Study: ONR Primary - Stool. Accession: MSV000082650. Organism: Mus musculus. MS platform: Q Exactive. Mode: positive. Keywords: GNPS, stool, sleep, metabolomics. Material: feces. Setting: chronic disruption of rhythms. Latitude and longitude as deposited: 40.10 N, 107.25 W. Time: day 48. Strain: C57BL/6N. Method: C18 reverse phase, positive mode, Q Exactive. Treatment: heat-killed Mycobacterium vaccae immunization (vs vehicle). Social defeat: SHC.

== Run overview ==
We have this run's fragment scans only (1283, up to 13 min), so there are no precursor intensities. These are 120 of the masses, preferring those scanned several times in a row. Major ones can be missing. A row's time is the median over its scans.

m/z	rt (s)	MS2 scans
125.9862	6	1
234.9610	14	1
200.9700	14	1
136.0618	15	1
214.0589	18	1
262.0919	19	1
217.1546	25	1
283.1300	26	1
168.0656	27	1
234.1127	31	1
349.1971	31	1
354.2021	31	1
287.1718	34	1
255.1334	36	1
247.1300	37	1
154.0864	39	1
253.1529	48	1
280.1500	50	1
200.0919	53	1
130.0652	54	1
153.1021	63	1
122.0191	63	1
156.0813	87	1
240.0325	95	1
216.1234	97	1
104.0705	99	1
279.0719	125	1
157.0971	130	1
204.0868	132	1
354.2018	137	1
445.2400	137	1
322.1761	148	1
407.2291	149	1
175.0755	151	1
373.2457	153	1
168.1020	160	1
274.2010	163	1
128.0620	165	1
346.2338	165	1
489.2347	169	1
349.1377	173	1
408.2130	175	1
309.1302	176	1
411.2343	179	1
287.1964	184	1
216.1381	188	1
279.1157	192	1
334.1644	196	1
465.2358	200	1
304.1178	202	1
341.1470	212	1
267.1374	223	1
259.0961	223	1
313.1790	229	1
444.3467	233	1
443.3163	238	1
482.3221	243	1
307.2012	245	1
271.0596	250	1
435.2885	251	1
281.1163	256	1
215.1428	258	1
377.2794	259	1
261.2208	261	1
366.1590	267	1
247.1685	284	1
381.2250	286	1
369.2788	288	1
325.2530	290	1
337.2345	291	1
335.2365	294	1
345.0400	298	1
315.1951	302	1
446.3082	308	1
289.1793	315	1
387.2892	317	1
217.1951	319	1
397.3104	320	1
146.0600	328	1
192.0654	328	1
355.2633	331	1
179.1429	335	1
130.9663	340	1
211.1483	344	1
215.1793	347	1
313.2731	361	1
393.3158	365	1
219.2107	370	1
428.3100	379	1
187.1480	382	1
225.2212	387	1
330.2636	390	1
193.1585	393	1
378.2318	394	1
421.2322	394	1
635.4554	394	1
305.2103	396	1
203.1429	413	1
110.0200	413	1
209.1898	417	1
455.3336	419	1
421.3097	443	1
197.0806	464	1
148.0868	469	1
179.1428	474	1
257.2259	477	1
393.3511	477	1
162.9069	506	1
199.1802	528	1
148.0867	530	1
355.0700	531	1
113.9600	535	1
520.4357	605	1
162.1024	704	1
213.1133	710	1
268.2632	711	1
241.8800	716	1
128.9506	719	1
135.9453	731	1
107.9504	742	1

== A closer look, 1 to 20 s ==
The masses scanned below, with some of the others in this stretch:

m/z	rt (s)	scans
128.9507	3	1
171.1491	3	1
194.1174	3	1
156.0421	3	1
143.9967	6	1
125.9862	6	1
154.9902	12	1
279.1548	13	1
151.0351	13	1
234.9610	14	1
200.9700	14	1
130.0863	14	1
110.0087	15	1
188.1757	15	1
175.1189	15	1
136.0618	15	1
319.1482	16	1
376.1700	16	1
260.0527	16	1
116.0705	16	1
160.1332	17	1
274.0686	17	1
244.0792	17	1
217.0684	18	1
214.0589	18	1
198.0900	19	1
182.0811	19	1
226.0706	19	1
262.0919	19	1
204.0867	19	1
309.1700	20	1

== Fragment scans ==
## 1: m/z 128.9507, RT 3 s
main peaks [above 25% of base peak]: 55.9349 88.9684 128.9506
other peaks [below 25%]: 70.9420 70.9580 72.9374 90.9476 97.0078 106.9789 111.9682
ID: Likely inorganic or metal-containing ion.

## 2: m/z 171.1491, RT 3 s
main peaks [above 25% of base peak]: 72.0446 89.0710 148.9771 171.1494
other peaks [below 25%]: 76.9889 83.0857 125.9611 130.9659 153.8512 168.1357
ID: [M+H]+ of C9H18N2O; a weak lead is 3-Cyclohexyl-1,1-dimethylurea, CN(C)C(=O)NC1CCCCC1 or something close to it.
Structure candidates for C9H18N2O [M+H]+, most likely first: 3-Cyclohexyl-1,1-dimethylurea, CN(C)C(=O)NC1CCCCC1: 46%; none of these: 54%
Fragment ions: 171.1494 precursor; 89.0710 C3H9N2O+; 83.0857 C6H11+; 72.0446 C3H6NO+

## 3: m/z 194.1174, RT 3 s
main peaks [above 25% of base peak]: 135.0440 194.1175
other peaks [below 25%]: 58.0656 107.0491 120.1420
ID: [M]+ of C11H16NO2; best candidate, uncertain: (4-carboxyphenyl)methyl-trimethylazanium, C[N+](C)(C)Cc1ccc(C(=O)O)cc1.
Structure candidates for C11H16NO2 [M]+, most likely first: (4-carboxyphenyl)methyl-trimethylazanium, C[N+](C)(C)Cc1ccc(C(=O)O)cc1: 58%; (3-carboxyphenyl)methyl-trimethylazanium, C[N+](C)(C)Cc1cccc(C(=O)O)c1: 6%; none of these: 36%
Fragment ions: 194.1175 precursor; 135.0440 C8H7O2+; 58.0656 C3H8N+

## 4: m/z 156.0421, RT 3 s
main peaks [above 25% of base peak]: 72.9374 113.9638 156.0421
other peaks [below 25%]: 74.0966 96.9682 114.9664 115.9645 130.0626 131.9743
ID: Likely inorganic or metal-containing ion. This scan alone may not settle the call.

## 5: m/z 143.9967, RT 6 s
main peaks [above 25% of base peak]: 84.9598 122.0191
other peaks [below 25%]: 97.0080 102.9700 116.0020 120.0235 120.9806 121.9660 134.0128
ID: Likely inorganic or metal-containing ion. This scan alone may not settle the call.

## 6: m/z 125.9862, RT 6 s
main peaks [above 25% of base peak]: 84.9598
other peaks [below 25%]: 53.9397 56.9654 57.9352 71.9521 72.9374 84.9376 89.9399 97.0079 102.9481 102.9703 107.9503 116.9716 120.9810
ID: Likely inorganic or metal-containing ion.

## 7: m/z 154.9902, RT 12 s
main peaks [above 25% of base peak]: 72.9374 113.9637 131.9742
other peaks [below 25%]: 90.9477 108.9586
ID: Likely inorganic or metal-containing ion.

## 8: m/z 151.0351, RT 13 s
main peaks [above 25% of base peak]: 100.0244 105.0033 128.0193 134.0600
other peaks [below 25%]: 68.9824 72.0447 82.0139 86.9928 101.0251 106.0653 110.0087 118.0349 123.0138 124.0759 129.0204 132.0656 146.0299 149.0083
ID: Reads as magnesium adduct ion (MgC5H7N2O2+).

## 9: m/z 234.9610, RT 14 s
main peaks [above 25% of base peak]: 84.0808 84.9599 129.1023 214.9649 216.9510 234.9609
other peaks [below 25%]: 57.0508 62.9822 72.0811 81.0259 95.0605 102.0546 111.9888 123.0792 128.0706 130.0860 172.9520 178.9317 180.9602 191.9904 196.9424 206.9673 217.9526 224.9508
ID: Likely inorganic or metal-containing ion. This scan alone may not settle the call.

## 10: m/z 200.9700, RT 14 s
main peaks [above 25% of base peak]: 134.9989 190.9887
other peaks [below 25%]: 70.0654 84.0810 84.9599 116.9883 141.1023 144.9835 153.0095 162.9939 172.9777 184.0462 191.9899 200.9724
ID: Formula: undetermined. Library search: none.

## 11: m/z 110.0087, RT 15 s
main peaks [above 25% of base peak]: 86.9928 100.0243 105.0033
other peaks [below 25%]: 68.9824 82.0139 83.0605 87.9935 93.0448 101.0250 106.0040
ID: Reads as magnesium adduct ion (MgC3H4NO2+).

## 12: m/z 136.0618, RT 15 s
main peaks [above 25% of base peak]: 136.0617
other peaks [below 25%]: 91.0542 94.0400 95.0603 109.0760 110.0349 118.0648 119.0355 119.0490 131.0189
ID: Ion formula C5H6N5+; adduct and structure open.

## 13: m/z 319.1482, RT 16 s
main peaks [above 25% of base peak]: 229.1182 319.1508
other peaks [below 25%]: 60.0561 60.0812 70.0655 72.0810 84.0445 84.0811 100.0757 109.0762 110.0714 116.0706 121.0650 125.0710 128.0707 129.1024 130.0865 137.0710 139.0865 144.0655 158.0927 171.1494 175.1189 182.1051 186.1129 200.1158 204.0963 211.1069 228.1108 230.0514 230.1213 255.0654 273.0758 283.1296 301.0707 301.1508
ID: Low-mass fragments fit 158.0927 C6H12N3O2+, 144.0655 C6H10NO3+, 139.0865 C7H11N2O+, 137.0710 C7H9N2O+, 130.0865 C6H12NO2+, 129.1024 C6H13N2O+, 125.0710 C6H9N2O+, 116.0706 C5H10NO2+, 110.0714 C5H8N3+, 109.0762 C6H9N2+, 100.0757 C5H10NO+, 84.0811 C5H10N+, 72.0810 C4H10N+, 70.0655 C4H8N+, 60.0812 C3H10N+. Commonly read as 84.0811 (lysine or pipecolate immonium), 70.0655 (proline immonium), though other structures fit. Formula: undetermined. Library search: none.

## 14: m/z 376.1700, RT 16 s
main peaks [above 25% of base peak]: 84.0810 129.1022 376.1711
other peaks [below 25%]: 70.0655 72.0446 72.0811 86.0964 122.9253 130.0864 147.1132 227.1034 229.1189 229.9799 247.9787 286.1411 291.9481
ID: Tentative composition C15H26N3O8+. This scan alone may not settle the call.
Fragment ions: 376.1711 precursor; 286.1411 C14H22O6+•; 229.1189 C10H17N2O4+; 227.1034 C10H15N2O4+; 147.1132 C6H15N2O2+; 130.0864 C6H12NO2+; 129.1022 C6H13N2O+; 86.0964 C5H12N+; 84.0810 C5H10N+; 72.0811 C4H10N+; 72.0446 C3H6NO+; 70.0655 C4H8N+

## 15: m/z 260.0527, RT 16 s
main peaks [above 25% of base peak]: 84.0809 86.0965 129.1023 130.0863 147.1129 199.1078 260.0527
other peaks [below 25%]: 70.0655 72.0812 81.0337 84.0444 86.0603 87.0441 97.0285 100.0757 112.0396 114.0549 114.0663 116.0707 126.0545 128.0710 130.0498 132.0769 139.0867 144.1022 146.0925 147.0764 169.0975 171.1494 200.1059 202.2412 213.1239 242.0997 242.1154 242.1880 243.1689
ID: Tentative composition C6H15NO8P+. The call may need more than this one scan.
Structure candidates for C6H14NO8P [M+H]+, most likely first: glycero-3-phosphoserine, NC(COP(=O)(O)OCC(O)CO)C(=O)O: 52%; NC(COP(=O)(O)OC(CO)CO)C(=O)O: 3%; none of these: 45%
Fragment ions: 260.0527 precursor; 130.0863 C6H12NO2+; 130.0498 C5H8NO3+; 128.0710 C6H10NO2+; 114.0549 C5H8NO2+; 100.0757 C5H10NO+; 86.0965 C5H12N+; 86.0603 C4H8NO+; 84.0809 C5H10N+; 84.0444 C4H6NO+; 81.0337 C5H5O+; 72.0812 C4H10N+; 70.0655 C4H8N+

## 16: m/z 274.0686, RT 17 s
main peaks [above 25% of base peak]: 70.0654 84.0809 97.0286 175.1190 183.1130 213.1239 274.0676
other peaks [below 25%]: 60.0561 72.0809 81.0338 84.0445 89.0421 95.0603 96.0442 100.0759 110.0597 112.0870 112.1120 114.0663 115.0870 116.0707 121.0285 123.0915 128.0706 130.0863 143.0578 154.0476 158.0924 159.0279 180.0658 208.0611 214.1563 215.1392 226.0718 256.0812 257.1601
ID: Low-mass fragments fit 158.0924 C6H12N3O2+, 130.0863 C6H12NO2+, 128.0706 C6H10NO2+, 123.0915 C7H11N2+, 116.0707 C5H10NO2+, 114.0663 C4H8N3O+, 112.0870 C5H10N3+, 100.0759 C5H10NO+, 97.0286 C5H5O2+, 95.0603 C5H7N2+, 84.0809 C5H10N+, 84.0445 C4H6NO+, 81.0338 C5H5O+, 72.0809 C4H10N+, 70.0654 C4H8N+. Commonly read as 84.0809 (lysine or pipecolate immonium), 70.0654 (proline immonium), though other structures fit. Formula: undetermined. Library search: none.

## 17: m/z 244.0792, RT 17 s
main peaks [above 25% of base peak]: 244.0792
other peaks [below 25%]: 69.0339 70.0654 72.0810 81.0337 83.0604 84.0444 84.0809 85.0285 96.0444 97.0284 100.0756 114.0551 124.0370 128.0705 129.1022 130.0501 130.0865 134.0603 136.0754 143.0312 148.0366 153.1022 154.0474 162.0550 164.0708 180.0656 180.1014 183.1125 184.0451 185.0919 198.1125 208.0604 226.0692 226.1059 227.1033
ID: Ion C8H15NNaO6+, likely [M+Na]+ of C8H15NO6; structure open.
Structure candidates for C8H15NO6 [M+Na]+, most likely first: N-acetylglucosamine, CC(=O)NC1C(O)OC(CO)C(O)C1O: 28%; N-Acetyl-D-Mannosamine, CC(=O)NC(C=O)C(O)C(O)C(O)CO: 7%; none of these: 65%
Fragment ions: 244.0792 precursor; 226.0692 C8H13NNaO5+; 154.0474 C5H9NNaO3+; 143.0312 C4H8NaO4+; 134.0603 C8H8NO+; 130.0865 C6H12NO2+; 130.0501 C5H8NO3+; 128.0705 C6H10NO2+; 124.0370 C4H7NNaO2+; 114.0551 C5H8NO2+; 100.0756 C5H10NO+; 97.0284 C5H5O2+; 96.0444 C5H6NO+; 85.0285 C4H5O2+; 84.0809 C5H10N+; 84.0444 C4H6NO+; 81.0337 C5H5O+; 72.0810 C4H10N+; 70.0654 C4H8N+; 69.0339 C4H5O+

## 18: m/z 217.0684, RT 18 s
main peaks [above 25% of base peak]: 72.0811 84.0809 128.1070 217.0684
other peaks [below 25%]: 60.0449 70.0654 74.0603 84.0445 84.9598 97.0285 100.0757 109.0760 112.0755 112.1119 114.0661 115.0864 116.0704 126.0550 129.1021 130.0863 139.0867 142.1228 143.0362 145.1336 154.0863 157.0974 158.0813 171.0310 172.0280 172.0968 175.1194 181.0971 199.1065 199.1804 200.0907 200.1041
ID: Low-mass fragments fit 126.0550 C6H8NO2+, 114.0661 C4H8N3O+, 112.0755 C6H10NO+, 109.0760 C6H9N2+, 84.0445 C4H6NO+, 74.0603 C3H8NO+, 70.0654 C4H8N+, 60.0449 C2H6NO+. Commonly read as 84.0445 (glutamate or glutamine fragment), 70.0654 (proline immonium), though other structures fit. Formula: undetermined. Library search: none.

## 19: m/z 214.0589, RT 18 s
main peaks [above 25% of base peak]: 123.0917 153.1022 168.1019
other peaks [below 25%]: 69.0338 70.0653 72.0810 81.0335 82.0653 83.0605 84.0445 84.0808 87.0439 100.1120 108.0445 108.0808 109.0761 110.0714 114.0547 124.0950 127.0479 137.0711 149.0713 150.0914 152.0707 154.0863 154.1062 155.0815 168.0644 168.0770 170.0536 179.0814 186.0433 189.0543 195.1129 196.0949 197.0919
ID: Tentative composition C6H13KN3O3+. The call may need more than this one scan.

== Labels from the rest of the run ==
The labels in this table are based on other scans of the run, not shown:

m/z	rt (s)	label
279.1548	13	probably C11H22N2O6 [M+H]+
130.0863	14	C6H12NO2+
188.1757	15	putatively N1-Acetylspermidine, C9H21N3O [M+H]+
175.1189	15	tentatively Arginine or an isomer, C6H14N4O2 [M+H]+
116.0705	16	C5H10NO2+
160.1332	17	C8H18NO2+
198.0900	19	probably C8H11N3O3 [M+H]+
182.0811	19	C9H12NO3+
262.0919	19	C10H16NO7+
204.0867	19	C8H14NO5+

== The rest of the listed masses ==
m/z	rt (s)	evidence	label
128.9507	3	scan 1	probably an inorganic or metal-containing ion
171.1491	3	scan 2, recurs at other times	tentatively 3-Cyclohexyl-1,1-dimethylurea or an isomer, C9H18N2O [M+H]+ (perhaps background, or a peak's tail)
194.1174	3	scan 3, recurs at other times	tentatively (4-carboxyphenyl)methyl-trimethylazanium, C11H16NO2 [M]+, usually a lab contaminant (perhaps background, or a peak's tail)
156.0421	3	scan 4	probably an inorganic or metal-containing ion
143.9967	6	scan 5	probably an inorganic or metal-containing ion
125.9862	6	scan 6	probably an inorganic or metal-containing ion
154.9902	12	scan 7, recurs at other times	probably an inorganic or metal-containing ion (perhaps background, or a peak's tail)
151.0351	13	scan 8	probably a magnesium adduct ion
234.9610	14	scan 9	probably an inorganic or metal-containing ion
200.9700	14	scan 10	no label
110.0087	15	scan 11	probably a magnesium adduct ion
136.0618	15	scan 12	probably C5H6N5+
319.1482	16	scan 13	no label
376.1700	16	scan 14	tentatively C15H26N3O8+
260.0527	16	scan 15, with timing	tentatively C6H15NO8P+, though it may just be [M+K]+ of the molecule that gives 244.0792 (C8H15NO6)
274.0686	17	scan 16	no label
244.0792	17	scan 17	probably C8H15NO6 [M+Na]+
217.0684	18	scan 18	no label
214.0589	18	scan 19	tentatively C6H13KN3O3+
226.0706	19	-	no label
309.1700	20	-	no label